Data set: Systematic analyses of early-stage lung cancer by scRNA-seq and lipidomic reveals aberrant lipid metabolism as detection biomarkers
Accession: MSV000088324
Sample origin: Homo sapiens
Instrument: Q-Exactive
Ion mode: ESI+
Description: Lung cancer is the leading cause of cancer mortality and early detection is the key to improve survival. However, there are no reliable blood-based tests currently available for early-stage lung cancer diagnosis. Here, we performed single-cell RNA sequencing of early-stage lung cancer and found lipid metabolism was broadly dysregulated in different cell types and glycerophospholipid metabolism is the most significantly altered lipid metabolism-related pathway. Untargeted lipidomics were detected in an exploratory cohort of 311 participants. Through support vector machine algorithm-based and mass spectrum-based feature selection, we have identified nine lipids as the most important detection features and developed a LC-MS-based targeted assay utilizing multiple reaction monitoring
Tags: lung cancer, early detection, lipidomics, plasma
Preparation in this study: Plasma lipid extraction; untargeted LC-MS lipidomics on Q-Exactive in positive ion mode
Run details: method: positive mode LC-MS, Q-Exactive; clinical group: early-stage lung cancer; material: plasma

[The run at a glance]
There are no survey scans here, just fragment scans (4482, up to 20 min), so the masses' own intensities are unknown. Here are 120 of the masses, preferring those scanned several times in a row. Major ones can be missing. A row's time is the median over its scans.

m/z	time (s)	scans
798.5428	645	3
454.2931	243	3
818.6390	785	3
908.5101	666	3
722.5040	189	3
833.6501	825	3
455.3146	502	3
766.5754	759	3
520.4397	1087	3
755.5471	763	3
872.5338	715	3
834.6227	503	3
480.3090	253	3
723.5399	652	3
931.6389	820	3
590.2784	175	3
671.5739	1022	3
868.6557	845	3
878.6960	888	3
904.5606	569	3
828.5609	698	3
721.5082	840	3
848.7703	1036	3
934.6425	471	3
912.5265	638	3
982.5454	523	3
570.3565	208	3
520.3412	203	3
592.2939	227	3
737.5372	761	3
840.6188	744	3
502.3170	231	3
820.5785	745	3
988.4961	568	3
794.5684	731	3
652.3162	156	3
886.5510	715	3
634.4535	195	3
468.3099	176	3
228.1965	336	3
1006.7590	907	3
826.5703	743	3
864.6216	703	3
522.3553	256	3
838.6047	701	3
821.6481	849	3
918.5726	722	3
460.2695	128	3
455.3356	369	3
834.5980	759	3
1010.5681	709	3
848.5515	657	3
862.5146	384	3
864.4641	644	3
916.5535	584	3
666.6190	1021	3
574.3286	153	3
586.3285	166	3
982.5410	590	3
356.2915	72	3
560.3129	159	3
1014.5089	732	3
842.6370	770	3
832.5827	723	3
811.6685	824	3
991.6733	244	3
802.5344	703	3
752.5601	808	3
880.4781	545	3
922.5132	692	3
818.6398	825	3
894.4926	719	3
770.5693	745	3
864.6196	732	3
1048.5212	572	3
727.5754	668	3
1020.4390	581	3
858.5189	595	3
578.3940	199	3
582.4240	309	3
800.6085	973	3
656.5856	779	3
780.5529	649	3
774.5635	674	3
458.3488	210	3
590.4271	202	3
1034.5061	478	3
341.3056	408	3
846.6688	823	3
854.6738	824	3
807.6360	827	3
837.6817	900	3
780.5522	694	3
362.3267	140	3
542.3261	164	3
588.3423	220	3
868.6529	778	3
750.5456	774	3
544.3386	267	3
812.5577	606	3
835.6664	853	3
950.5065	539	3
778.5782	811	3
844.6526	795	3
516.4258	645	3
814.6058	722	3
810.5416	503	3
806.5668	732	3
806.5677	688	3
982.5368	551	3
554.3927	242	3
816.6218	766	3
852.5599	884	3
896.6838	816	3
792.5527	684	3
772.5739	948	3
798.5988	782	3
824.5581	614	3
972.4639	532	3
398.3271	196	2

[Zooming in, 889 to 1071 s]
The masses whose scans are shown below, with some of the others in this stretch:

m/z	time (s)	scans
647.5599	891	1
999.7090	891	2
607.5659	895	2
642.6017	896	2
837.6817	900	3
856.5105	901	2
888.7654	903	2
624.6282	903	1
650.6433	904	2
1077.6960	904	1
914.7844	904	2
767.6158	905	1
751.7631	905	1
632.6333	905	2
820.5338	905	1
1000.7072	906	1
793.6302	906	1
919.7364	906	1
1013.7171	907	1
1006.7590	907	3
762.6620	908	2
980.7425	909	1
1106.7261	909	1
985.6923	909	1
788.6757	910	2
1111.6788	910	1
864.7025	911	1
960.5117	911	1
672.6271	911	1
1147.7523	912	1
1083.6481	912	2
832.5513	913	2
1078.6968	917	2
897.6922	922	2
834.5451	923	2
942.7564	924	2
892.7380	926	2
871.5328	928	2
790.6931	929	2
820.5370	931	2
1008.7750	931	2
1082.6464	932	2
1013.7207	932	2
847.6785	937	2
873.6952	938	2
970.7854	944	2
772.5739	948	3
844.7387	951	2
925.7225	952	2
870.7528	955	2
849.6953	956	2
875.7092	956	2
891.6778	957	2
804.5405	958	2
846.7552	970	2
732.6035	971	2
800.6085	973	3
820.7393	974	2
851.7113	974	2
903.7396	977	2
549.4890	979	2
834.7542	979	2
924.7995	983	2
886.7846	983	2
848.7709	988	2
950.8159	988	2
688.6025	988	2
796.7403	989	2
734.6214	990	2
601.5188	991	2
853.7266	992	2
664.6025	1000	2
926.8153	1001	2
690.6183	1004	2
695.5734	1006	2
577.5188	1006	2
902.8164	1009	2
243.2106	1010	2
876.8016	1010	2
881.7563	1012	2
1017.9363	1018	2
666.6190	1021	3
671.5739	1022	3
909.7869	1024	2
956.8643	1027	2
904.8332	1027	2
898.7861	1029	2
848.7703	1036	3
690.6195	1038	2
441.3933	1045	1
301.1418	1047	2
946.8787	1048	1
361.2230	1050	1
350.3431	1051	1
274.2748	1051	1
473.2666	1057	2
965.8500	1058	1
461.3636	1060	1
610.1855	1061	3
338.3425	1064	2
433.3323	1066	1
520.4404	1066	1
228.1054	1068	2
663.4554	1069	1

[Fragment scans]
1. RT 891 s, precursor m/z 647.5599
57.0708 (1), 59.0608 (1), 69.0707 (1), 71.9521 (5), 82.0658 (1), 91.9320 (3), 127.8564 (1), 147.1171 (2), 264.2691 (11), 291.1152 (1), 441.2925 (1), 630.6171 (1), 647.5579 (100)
Ion formula C39H76NaO5+; adduct and structure open. This scan alone may not settle the call.

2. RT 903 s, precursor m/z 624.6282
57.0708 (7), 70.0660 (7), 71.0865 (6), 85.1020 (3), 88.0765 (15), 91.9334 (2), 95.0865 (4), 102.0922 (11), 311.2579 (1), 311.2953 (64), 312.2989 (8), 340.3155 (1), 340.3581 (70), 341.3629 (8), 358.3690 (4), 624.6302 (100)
Tentatively 2-[2-hydroxyethyl(octadecyl)amino]ethyl octadecanoate, CCCCCCCCCCCCCCCCCCN(CCO)CCOC(=O)CCCCCCCCCCCCCCCCC or a related isomer (C40H81NO3, [M+H]+). (p = 0.70). Class: Fatty Acyls.
Fragment ions:
  m/z 624.6302 C40H82NO3+ (precursor)
  m/z 358.3690 C22H48NO2+
  m/z 340.3581 C22H46NO+
  m/z 311.2953 C20H39O2+
  m/z 102.0922 C5H12NO+
  m/z 95.0865 C7H11+
  m/z 88.0765 C4H10NO+
  m/z 85.1020 C6H13+
  m/z 71.0865 C5H11+
  m/z 70.0660 C4H8N+
  m/z 57.0708 C4H9+

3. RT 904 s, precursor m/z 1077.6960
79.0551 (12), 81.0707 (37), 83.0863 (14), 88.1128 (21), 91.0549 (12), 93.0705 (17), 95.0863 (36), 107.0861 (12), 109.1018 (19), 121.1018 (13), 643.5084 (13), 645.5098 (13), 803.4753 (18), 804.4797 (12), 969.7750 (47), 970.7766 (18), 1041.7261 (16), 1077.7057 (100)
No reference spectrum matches. Formula: undetermined. Precursor loses HCl to 1041.7261. By mass alone: 121.1018 C9H13+, 109.1018 C8H13+, 107.0861 C8H11+, 95.0863 C7H11+, 93.0705 C7H9+, 91.0549 C7H7+, 88.1128 C5H14N+, 83.0863 C6H11+, 81.0707 C6H9+, 79.0551 C6H7+. Often a marker: 91.0549 (benzyl or tropylium); isomers are possible.

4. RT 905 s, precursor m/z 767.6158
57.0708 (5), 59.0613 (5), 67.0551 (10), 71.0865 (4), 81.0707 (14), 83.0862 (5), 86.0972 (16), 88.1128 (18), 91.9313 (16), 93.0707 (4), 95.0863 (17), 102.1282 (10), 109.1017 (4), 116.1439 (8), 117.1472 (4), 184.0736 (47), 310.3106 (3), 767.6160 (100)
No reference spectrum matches. Formula: undetermined. By mass alone: 116.1439 C7H18N+, 109.1017 C8H13+, 102.1282 C6H16N+, 95.0863 C7H11+, 93.0707 C7H9+, 88.1128 C5H14N+, 86.0972 C5H12N+, 83.0862 C6H11+, 81.0707 C6H9+, 71.0865 C5H11+, 67.0551 C5H7+, 59.0613 C2H7N2+, 57.0708 C4H9+.

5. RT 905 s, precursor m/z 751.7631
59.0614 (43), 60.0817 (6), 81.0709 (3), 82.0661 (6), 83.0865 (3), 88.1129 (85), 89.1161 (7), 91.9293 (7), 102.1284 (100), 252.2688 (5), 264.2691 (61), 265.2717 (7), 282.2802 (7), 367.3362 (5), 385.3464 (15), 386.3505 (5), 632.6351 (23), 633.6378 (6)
A weak lead: Cer 48:1;O2, C48H95NO3, [M+NH4]+. (p = 0.56).
Fragment ions:
  m/z 282.2802 C18H36NO+
  m/z 264.2691 C18H34N+
  m/z 252.2688 C17H34N+
  m/z 102.1284 C6H16N+
  m/z 88.1129 C5H14N+
  m/z 82.0661 C5H8N+
  m/z 60.0817 C3H10N+
  m/z 59.0614 C2H7N2+

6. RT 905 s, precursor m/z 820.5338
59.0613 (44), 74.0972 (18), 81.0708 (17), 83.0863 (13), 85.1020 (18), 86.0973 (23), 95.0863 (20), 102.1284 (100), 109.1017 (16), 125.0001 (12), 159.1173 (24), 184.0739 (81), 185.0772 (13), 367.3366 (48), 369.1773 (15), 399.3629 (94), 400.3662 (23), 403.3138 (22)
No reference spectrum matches. Formula: undetermined. By mass alone: 109.1017 C8H13+, 102.1284 C6H16N+, 95.0863 C7H11+, 86.0973 C5H12N+, 85.1020 C6H13+, 83.0863 C6H11+, 81.0708 C6H9+, 74.0972 C4H12N+, 59.0613 C2H7N2+.

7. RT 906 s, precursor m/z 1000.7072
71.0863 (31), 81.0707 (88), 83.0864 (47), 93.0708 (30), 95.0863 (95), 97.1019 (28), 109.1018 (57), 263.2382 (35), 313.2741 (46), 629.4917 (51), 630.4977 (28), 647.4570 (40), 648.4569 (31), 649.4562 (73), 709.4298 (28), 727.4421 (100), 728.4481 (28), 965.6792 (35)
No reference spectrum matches. Formula: undetermined. Precursor loses H2O + NH3 to 965.6792. By mass alone: 109.1018 C8H13+, 97.1019 C7H13+, 95.0863 C7H11+, 93.0708 C7H9+, 83.0864 C6H11+, 81.0707 C6H9+, 71.0863 C5H11+.

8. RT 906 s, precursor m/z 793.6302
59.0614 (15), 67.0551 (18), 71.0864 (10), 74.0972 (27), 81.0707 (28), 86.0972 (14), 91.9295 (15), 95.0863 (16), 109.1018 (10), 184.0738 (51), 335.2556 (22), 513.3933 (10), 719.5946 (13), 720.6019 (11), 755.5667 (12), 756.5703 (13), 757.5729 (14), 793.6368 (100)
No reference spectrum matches. Formula: undetermined. By mass alone: 109.1018 C8H13+, 95.0863 C7H11+, 86.0972 C5H12N+, 81.0707 C6H9+, 74.0972 C4H12N+, 71.0864 C5H11+, 67.0551 C5H7+, 59.0614 C2H7N2+.

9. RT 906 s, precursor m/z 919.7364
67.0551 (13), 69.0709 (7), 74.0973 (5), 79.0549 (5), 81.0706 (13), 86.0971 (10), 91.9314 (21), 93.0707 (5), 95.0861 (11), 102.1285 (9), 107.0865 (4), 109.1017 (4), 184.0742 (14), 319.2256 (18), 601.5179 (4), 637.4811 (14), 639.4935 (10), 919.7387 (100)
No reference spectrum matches. Formula: undetermined. By mass alone: 109.1017 C8H13+, 107.0865 C8H11+, 102.1285 C6H16N+, 95.0861 C7H11+, 93.0707 C7H9+, 86.0971 C5H12N+, 81.0706 C6H9+, 79.0549 C6H7+, 74.0973 C4H12N+, 69.0709 C5H9+, 67.0551 C5H7+.

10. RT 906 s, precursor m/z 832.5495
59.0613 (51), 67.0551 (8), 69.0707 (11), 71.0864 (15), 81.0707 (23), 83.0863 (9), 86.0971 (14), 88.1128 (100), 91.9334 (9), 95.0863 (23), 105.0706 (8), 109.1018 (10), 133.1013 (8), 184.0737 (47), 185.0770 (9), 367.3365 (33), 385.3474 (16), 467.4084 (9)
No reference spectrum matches. Formula: undetermined. By mass alone: 109.1018 C8H13+, 105.0706 C8H9+, 95.0863 C7H11+, 88.1128 C5H14N+, 86.0971 C5H12N+, 83.0863 C6H11+, 81.0707 C6H9+, 71.0864 C5H11+, 69.0707 C5H9+, 67.0551 C5H7+, 59.0613 C2H7N2+.

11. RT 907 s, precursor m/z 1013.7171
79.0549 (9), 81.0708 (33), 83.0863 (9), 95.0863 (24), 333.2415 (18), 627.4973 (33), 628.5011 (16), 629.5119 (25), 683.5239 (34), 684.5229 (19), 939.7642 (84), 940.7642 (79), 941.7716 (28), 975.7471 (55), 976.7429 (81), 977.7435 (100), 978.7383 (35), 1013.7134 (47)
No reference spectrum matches. Formula: undetermined. Precursor loses HCl to 977.7435. By mass alone: 95.0863 C7H11+, 83.0863 C6H11+, 81.0708 C6H9+, 79.0549 C6H7+.

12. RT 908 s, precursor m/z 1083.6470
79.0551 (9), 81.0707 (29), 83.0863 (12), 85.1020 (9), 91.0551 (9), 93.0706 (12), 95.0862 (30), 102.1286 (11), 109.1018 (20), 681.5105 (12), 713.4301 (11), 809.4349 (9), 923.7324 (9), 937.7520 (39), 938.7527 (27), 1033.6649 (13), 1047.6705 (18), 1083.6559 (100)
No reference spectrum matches. Formula: undetermined. Precursor loses HCl to 1047.6705. By mass alone: 109.1018 C8H13+, 102.1286 C6H16N+, 95.0862 C7H11+, 93.0706 C7H9+, 91.0551 C7H7+, 85.1020 C6H13+, 83.0863 C6H11+, 81.0707 C6H9+, 79.0551 C6H7+. Often a marker: 91.0551 (benzyl or tropylium); isomers are possible.

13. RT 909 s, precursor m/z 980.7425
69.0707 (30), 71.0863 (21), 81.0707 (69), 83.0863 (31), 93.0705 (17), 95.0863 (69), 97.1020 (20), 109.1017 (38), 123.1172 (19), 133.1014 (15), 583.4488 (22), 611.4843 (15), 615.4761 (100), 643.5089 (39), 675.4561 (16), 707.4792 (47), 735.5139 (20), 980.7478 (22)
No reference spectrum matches. Formula: undetermined. By mass alone: 123.1172 C9H15+, 109.1017 C8H13+, 97.1020 C7H13+, 95.0863 C7H11+, 93.0705 C7H9+, 83.0863 C6H11+, 81.0707 C6H9+, 71.0863 C5H11+, 69.0707 C5H9+.

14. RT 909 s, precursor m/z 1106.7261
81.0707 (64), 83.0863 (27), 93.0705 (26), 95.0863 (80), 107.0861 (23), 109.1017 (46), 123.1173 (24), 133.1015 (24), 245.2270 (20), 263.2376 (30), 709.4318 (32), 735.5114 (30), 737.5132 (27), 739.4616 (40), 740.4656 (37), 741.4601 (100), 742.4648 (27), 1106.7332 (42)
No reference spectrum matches. Formula: undetermined. By mass alone: 123.1173 C9H15+, 109.1017 C8H13+, 107.0861 C8H11+, 95.0863 C7H11+, 93.0705 C7H9+, 83.0863 C6H11+, 81.0707 C6H9+.

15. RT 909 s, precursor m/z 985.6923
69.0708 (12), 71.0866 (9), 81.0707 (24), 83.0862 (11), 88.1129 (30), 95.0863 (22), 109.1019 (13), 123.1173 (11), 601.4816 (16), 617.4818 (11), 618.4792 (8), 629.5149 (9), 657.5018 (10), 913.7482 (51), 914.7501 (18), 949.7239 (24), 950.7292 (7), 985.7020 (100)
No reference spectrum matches. Formula: undetermined. Precursor loses HCl to 949.7239. By mass alone: 123.1173 C9H15+, 109.1019 C8H13+, 95.0863 C7H11+, 88.1129 C5H14N+, 83.0862 C6H11+, 81.0707 C6H9+, 71.0866 C5H11+, 69.0708 C5H9+.

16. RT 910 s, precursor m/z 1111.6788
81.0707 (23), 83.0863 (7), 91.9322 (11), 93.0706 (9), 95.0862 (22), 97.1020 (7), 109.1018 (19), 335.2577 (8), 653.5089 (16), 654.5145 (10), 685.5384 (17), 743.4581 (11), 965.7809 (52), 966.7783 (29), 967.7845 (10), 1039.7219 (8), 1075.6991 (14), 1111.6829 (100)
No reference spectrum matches. Formula: undetermined. By mass alone: 109.1018 C8H13+, 97.1020 C7H13+, 95.0862 C7H11+, 93.0706 C7H9+, 83.0863 C6H11+, 81.0707 C6H9+.

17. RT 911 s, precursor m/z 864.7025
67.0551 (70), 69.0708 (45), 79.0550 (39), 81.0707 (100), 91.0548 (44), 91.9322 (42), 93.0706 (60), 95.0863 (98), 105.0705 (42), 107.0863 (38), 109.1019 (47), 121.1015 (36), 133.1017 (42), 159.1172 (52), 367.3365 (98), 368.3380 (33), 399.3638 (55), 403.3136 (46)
Best ion formula, uncertain: C55H94NO6+. (p = 0.57).
Fragment ions:
  m/z 399.3638 C28H47O+
  m/z 367.3365 C27H43+
  m/z 159.1172 C12H15+
  m/z 133.1017 C10H13+
  m/z 121.1015 C9H13+
  m/z 109.1019 C8H13+
  m/z 107.0863 C8H11+
  m/z 105.0705 C8H9+
  m/z 95.0863 C7H11+
  m/z 93.0706 C7H9+
  m/z 91.0548 C7H7+
  m/z 81.0707 C6H9+
  m/z 79.0550 C6H7+
  m/z 69.0708 C5H9+
  m/z 67.0551 C5H7+

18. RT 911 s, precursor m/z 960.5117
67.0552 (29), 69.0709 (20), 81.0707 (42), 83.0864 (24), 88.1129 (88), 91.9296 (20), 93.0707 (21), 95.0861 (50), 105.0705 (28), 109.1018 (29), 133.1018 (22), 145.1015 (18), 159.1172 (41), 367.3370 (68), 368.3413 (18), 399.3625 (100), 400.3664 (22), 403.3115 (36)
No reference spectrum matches. Formula: undetermined. By mass alone: 133.1018 C10H13+, 109.1018 C8H13+, 105.0705 C8H9+, 95.0861 C7H11+, 93.0707 C7H9+, 88.1129 C5H14N+, 83.0864 C6H11+, 81.0707 C6H9+, 69.0709 C5H9+, 67.0552 C5H7+.

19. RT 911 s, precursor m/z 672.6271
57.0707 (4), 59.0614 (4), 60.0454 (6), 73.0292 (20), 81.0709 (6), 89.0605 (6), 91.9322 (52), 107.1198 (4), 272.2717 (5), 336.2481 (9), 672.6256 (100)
Ion formula C42H83NNaO3+; adduct and structure open. This ion alone may not settle the call.

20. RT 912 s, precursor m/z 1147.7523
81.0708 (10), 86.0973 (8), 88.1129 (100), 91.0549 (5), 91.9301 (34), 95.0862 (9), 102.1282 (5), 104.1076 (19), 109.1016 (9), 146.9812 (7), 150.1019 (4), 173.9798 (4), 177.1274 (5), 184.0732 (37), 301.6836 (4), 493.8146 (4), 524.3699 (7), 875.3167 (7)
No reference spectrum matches. Formula: undetermined. By mass alone: 109.1016 C8H13+, 104.1076 C5H14NO+, 95.0862 C7H11+, 91.0549 C7H7+, 88.1129 C5H14N+, 86.0973 C5H12N+, 81.0708 C6H9+. Often a marker: 104.1076 (choline); isomers are possible.

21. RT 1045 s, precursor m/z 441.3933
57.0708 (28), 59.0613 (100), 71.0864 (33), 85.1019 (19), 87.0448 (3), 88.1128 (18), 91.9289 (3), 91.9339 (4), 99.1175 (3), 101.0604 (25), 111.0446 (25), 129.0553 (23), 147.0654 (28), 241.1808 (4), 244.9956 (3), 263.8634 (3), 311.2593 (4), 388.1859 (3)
Ion C27H53O4+, likely [M+H]+ of C27H52O4; structure open. (p = 0.90). Class: Fatty Acyls.
Ranked candidates for C27H52O4 [M+H]+:
  CCCCCCCCCCCCCOC(=O)CCCCC(=O)OCCCCCCCC (in silico) 0.14
  other 0.86
Fragment ions:
  m/z 311.2593 C19H35O3+
  m/z 241.1808 C14H25O3+
  m/z 147.0654 C6H11O4+
  m/z 129.0553 C6H9O3+
  m/z 111.0446 C6H7O2+
  m/z 101.0604 C5H9O2+
  m/z 85.1019 C6H13+
  m/z 71.0864 C5H11+
  m/z 57.0708 C4H9+

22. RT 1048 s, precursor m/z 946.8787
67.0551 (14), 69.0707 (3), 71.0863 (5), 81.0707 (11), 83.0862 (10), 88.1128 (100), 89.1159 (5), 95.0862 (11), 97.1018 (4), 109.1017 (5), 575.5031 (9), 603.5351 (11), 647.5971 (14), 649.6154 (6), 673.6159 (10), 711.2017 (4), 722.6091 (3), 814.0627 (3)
Best ion formula, uncertain: C60H116NO6+. (p = 0.82). Class: Glycerolipids.
Fragment ions:
  m/z 673.6159 C44H81O4+
  m/z 649.6154 C42H81O4+
  m/z 647.5971 C42H79O4+
  m/z 603.5351 C39H71O4+
  m/z 575.5031 C37H67O4+
  m/z 109.1017 C8H13+
  m/z 97.1018 C7H13+
  m/z 95.0862 C7H11+
  m/z 83.0862 C6H11+
  m/z 81.0707 C6H9+
  m/z 71.0863 C5H11+
  m/z 67.0551 C5H7+

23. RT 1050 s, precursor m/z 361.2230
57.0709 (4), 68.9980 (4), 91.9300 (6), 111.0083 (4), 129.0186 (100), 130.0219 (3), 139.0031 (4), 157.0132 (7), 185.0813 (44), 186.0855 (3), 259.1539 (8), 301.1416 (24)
Likely Tributyl citrate, CCCCOC(=O)CC(O)(CC(=O)OCCCC)C(=O)OCCCC or a close isomer (C18H32O7, [M+H]+). (p = 0.89). Class: Carboxylic acids and derivatives.
Ranked candidates for C18H32O7 [M+H]+:
  Tributyl citrate, CCCCOC(=O)CC(O)(CC(=O)OCCCC)C(=O)OCCCC 0.40
  tris(2-methylpropyl) 2-hydroxypropane-1,2,3-tricarboxylate, CC(C)COC(=O)CC(O)(CC(=O)OCC(C)C)C(=O)OCC(C)C 0.05
  other 0.55
Fragment ions:
  m/z 259.1539 C13H23O5+
  m/z 185.0813 C9H13O4+
  m/z 157.0132 C6H5O5+
  m/z 129.0186 C5H5O4+

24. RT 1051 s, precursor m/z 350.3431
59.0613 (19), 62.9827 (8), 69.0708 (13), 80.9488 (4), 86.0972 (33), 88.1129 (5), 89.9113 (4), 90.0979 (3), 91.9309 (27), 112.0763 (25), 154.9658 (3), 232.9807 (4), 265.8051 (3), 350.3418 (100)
Ion C23H44NO+, likely [M+H]+ of C23H43NO; structure open. (p = 0.86). Class: Piperidines.
Fragment ions:
  m/z 350.3418 C23H44NO+ (precursor)
  m/z 112.0763 C6H10NO+
  m/z 88.1129 C5H14N+
  m/z 86.0972 C5H12N+
  m/z 69.0708 C5H9+

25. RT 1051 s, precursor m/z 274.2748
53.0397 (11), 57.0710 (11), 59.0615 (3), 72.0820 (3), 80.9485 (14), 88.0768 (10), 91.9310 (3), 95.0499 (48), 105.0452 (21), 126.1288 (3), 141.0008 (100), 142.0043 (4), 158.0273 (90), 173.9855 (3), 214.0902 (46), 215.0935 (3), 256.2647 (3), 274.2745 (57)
Ion formula C16H36NO2+; adduct and structure open. Much of the strong signal is not assigned to this ion.

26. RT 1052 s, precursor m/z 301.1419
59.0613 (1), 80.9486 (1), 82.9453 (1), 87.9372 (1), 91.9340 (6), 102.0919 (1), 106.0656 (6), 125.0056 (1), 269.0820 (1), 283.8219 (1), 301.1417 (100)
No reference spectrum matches. Formula: undetermined. By mass alone: 106.0656 C7H8N+, 59.0613 C2H7N2+.

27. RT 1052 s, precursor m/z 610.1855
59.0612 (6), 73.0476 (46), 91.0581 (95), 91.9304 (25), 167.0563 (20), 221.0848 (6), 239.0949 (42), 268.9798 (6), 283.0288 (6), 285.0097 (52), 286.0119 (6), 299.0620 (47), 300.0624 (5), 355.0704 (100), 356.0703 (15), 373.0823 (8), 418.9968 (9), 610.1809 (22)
Likely siloxane background ion. (p = 0.95)

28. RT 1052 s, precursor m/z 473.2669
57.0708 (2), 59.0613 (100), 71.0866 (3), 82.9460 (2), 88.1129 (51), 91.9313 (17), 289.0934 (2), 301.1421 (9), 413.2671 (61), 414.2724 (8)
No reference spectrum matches. Formula: undetermined. By mass alone: 88.1129 C5H14N+, 59.0613 C2H7N2+.

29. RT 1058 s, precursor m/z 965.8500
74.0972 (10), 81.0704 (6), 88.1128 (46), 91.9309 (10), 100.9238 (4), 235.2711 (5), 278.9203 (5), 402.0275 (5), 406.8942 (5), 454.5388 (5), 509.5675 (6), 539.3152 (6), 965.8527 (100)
Ion formula C61H114NaO6+; adduct and structure open. This ion alone may not settle the call.

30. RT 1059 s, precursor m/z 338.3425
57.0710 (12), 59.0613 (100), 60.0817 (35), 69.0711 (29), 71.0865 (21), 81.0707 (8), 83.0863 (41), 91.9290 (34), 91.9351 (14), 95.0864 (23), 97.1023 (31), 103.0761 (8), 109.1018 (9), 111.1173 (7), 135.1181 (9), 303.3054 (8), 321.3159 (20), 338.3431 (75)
Ion C22H44NO+, likely [M+H]+ of C22H43NO; structure open. (p = 0.80).
Fragment ions:
  m/z 338.3431 C22H44NO+ (precursor)
  m/z 321.3159 C22H41O+
  m/z 303.3054 C22H39+
  m/z 135.1181 C10H15+
  m/z 111.1173 C8H15+
  m/z 109.1018 C8H13+
  m/z 97.1023 C7H13+
  m/z 95.0864 C7H11+
  m/z 83.0863 C6H11+
  m/z 81.0707 C6H9+
  m/z 71.0865 C5H11+
  m/z 69.0711 C5H9+
  m/z 60.0817 C3H10N+
  m/z 57.0710 C4H9+

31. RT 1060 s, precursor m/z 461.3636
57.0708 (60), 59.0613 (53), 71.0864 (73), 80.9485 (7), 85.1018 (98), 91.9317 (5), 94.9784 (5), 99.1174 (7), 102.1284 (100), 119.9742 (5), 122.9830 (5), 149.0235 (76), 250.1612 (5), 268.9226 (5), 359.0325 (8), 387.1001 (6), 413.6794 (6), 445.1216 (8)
Ion C29H49O4+, likely [M+H]+ of C29H48O4; structure open. (p = 0.87).
Fragment ions:
  m/z 149.0235 C8H5O3+
  m/z 99.1174 C7H15+
  m/z 85.1018 C6H13+
  m/z 71.0864 C5H11+
  m/z 57.0708 C4H9+

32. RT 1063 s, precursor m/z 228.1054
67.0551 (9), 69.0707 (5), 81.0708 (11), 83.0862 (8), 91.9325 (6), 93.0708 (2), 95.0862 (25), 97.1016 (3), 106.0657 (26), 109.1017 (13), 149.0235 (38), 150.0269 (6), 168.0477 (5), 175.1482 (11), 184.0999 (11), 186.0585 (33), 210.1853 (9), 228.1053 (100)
Best ion formula, uncertain: C11H18NO2S+. The call may need more than this one scan. (p = 0.74).
Fragment ions:
  m/z 228.1053 C11H18NO2S+ (precursor)
  m/z 186.0585 C8H12NO2S+
  m/z 168.0477 C8H10NOS+
  m/z 109.1017 C8H13+
  m/z 106.0657 C7H8N+
  m/z 97.1016 C7H13+
  m/z 95.0862 C7H11+
  m/z 93.0708 C7H9+
  m/z 83.0862 C6H11+
  m/z 81.0708 C6H9+
  m/z 69.0707 C5H9+
  m/z 67.0551 C5H7+

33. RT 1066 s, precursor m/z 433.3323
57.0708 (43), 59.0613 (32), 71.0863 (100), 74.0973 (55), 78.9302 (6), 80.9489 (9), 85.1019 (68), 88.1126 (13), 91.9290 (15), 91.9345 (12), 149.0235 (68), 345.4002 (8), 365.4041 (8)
Tentatively CCCCCCCCCCOC(=O)c1ccccc1C(=O)OCCC(C)CC(C)(C)C or a related isomer (C27H44O4, [M+H]+). This scan alone may not settle the call. (p = 0.52).
Fragment ions:
  m/z 149.0235 C8H5O3+
  m/z 85.1019 C6H13+
  m/z 71.0863 C5H11+
  m/z 57.0708 C4H9+

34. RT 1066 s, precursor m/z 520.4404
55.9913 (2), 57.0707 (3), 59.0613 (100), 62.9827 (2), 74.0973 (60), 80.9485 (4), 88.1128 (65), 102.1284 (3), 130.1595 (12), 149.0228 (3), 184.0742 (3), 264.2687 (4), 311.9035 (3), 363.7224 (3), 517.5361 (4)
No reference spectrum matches. Formula: undetermined. By mass alone: 130.1595 C8H20N+, 88.1128 C5H14N+, 74.0973 C4H12N+, 59.0613 C2H7N2+.

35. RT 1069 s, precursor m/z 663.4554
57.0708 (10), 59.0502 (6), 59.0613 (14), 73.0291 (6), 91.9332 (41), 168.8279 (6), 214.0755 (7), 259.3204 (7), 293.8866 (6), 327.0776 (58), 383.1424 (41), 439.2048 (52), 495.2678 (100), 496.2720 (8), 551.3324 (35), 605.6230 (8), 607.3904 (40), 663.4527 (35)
Likely Tris(2,4-di-tert-butylphenyl)phosphate, CC(C)(C)c1ccc(OP(=O)(Oc2ccc(C(C)(C)C)cc2C(C)(C)C)Oc2ccc(C(C)(C)C)cc2C(C)(C)C)c(C(C)(C)C)c1 or a close isomer (C42H63O4P, [M+H]+). (p = 0.75). Class: Organic phosphoric acids and derivatives.
Ranked candidates for C42H63O4P [M+H]+:
  Tris(2,4-di-tert-butylphenyl)phosphate, CC(C)(C)c1ccc(OP(=O)(Oc2ccc(C(C)(C)C)cc2C(C)(C)C)Oc2ccc(C(C)(C)C)cc2C(C)(C)C)c(C(C)(C)C)c1 0.43
  other 0.57
Fragment ions:
  m/z 663.4527 C42H64O4P+ (precursor)
  m/z 607.3904 C38H56O4P+
  m/z 551.3324 C34H48O4P+
  m/z 495.2678 C30H40O4P+
  m/z 439.2048 C26H32O4P+
  m/z 383.1424 C22H24O4P+
  m/z 327.0776 C18H16O4P+
  m/z 59.0502 C3H7O+
  m/z 57.0708 C4H9+

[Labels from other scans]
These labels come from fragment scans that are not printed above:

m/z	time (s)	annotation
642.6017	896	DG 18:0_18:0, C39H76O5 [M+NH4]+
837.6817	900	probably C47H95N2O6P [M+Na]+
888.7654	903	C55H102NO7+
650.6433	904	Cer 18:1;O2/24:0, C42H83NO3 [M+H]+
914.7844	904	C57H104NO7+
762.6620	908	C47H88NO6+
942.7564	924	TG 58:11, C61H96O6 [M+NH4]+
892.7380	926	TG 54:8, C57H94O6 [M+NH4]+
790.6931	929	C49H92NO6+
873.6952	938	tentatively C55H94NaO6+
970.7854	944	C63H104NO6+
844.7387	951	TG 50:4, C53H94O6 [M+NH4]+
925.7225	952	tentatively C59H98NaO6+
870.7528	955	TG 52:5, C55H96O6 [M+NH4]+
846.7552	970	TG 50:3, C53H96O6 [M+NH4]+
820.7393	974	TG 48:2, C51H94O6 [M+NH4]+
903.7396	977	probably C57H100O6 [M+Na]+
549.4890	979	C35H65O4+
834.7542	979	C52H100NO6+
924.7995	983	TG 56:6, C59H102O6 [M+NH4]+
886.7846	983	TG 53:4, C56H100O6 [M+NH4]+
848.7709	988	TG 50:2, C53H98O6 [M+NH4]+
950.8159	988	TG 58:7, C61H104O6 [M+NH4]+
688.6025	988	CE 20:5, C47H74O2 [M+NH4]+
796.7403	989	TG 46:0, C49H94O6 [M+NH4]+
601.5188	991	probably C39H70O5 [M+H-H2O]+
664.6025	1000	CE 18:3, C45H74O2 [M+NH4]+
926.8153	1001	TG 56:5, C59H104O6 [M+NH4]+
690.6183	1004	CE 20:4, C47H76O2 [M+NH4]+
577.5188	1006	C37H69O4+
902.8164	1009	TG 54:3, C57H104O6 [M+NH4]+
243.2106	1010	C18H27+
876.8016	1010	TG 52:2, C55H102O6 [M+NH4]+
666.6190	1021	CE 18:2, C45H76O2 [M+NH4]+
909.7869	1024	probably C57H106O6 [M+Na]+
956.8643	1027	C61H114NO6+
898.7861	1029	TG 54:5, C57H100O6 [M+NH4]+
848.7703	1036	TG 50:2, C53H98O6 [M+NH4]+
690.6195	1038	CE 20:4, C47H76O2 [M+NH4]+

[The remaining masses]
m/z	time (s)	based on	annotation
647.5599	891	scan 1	probably C39H76NaO5+
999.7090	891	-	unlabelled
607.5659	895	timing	probably [M+H-H2O]+ of the molecule that gives 642.6017 (DG 18:0_18:0)
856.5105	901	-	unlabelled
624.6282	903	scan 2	tentatively 2-[2-hydroxyethyl(octadecyl)amino]ethyl octadecanoate or an isomer, C40H81NO3 [M+H]+, usually a lab contaminant
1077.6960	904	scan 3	unlabelled
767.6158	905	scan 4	unlabelled
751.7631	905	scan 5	tentatively Cer 48:1;O2, C48H95NO3 [M+NH4]+
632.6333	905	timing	probably [M+H-H2O]+ of the molecule that gives 650.6433 (Cer 18:1;O2/24:0)
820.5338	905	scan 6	unlabelled
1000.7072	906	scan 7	unlabelled
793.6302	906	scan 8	unlabelled
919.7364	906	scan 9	unlabelled
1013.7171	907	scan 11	unlabelled
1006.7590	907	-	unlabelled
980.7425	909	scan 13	unlabelled
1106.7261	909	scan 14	unlabelled
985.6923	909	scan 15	unlabelled
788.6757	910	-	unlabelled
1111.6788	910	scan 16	unlabelled
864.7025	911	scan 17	tentatively C55H94NO6+
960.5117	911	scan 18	unlabelled
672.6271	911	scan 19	probably C42H83NNaO3+
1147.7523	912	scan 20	unlabelled
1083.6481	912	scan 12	unlabelled
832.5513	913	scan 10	unlabelled
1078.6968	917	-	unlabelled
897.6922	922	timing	probably [M+Na]+ of the molecule that gives 892.7380 (TG 54:8)
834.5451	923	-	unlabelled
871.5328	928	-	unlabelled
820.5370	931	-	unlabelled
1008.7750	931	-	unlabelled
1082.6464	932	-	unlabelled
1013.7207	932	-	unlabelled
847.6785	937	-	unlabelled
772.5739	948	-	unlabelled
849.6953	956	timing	probably [M+Na]+ of the molecule that gives 844.7387 (TG 50:4)
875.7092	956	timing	probably [M+Na]+ of the molecule that gives 870.7528 (TG 52:5)
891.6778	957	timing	probably [M+K]+ of the molecule that gives 870.7528 (TG 52:5)
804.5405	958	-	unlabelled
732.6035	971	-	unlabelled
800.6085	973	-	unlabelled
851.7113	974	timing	probably [M+Na]+ of the molecule that gives 846.7552 (TG 50:3)
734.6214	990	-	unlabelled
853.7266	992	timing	probably [M+Na]+ of the molecule that gives 848.7709 (TG 50:2)
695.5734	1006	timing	probably [M+Na]+ of the molecule that gives 690.6183 (CE 20:4)
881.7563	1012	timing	probably [M+Na]+ of the molecule that gives 876.8016 (TG 52:2)
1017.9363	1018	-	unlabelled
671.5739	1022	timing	probably [M+Na]+ of the molecule that gives 666.6190 (CE 18:2)
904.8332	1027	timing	probably [M+NH4]+ of the molecule that gives 909.7869 (C57H106O6)
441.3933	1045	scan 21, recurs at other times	probably C27H52O4 [M+H]+ (perhaps background, or a peak's tail)
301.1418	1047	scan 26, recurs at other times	unlabelled (perhaps background, or a peak's tail)
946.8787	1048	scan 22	tentatively C60H116NO6+
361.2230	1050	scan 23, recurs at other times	likely Tributyl citrate or an isomer, C18H32O7 [M+H]+, usually a lab contaminant (perhaps background, or a peak's tail)
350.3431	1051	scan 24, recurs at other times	probably C23H43NO [M+H]+ (perhaps background, or a peak's tail)
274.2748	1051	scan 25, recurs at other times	probably C16H36NO2+ (the spectrum may be mixed) (perhaps background, or a peak's tail)
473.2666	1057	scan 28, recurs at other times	unlabelled (perhaps background, or a peak's tail)
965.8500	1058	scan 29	probably C61H114NaO6+
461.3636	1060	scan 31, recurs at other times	probably C29H48O4 [M+H]+ (perhaps background, or a peak's tail)
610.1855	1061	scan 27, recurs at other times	probably a siloxane background ion (perhaps background, or a peak's tail)
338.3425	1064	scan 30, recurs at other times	probably C22H43NO [M+H]+ (perhaps background, or a peak's tail)
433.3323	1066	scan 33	tentatively CCCCCCCCCCOC(=O)c1ccccc1C(=O)OCCC(C)CC(C)(C)C or an isomer, C27H44O4 [M+H]+, usually a lab contaminant
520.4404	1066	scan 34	unlabelled
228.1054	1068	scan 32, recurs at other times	tentatively C11H18NO2S+ (perhaps background, or a peak's tail)
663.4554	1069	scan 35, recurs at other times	likely Tris(2,4-di-tert-butylphenyl)phosphate or an isomer, C42H63O4P [M+H]+, usually a lab contaminant (perhaps background, or a peak's tail)

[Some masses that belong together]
- At 896 s, 2 masses probably come from one molecule, DG 18:0_18:0 (C39H76O5): 642.6017 [M+NH4]+ and 607.5659 [M+H-H2O]+.
- At 904 s, 2 masses probably come from one molecule, Cer 18:1;O2/24:0 (C42H83NO3): 650.6433 [M+H]+ and 632.6333 [M+H-H2O]+.
- At 926 s, 2 masses probably come from one molecule, TG 54:8 (C57H94O6): 892.7380 [M+NH4]+ and 897.6922 [M+Na]+.
- At 951 s, 2 masses probably come from one molecule, TG 50:4 (C53H94O6): 844.7387 [M+NH4]+ and 849.6953 [M+Na]+.
- At 955 s, 3 masses probably come from one molecule, TG 52:5 (C55H96O6): 870.7528 [M+NH4]+, 875.7092 [M+Na]+ and 891.6778 [M+K]+.
- At 970 s, 2 masses probably come from one molecule, TG 50:3 (C53H96O6): 846.7552 [M+NH4]+ and 851.7113 [M+Na]+.
- At 988 s, 2 masses probably come from one molecule, TG 50:2 (C53H98O6): 848.7709 [M+NH4]+ and 853.7266 [M+Na]+.
- At 1004 s, 2 masses probably come from one molecule, CE 20:4 (C47H76O2): 690.6183 [M+NH4]+ and 695.5734 [M+Na]+.
- At 1010 s, 2 masses probably come from one molecule, TG 52:2 (C55H102O6): 876.8016 [M+NH4]+ and 881.7563 [M+Na]+.
- At 1021 s, 2 masses probably come from one molecule, CE 18:2 (C45H76O2): 666.6190 [M+NH4]+ and 671.5739 [M+Na]+.
- At 1024 s, 2 masses probably come from one molecule, C57H106O6: 909.7869 [M+Na]+ and 904.8332 [M+NH4]+.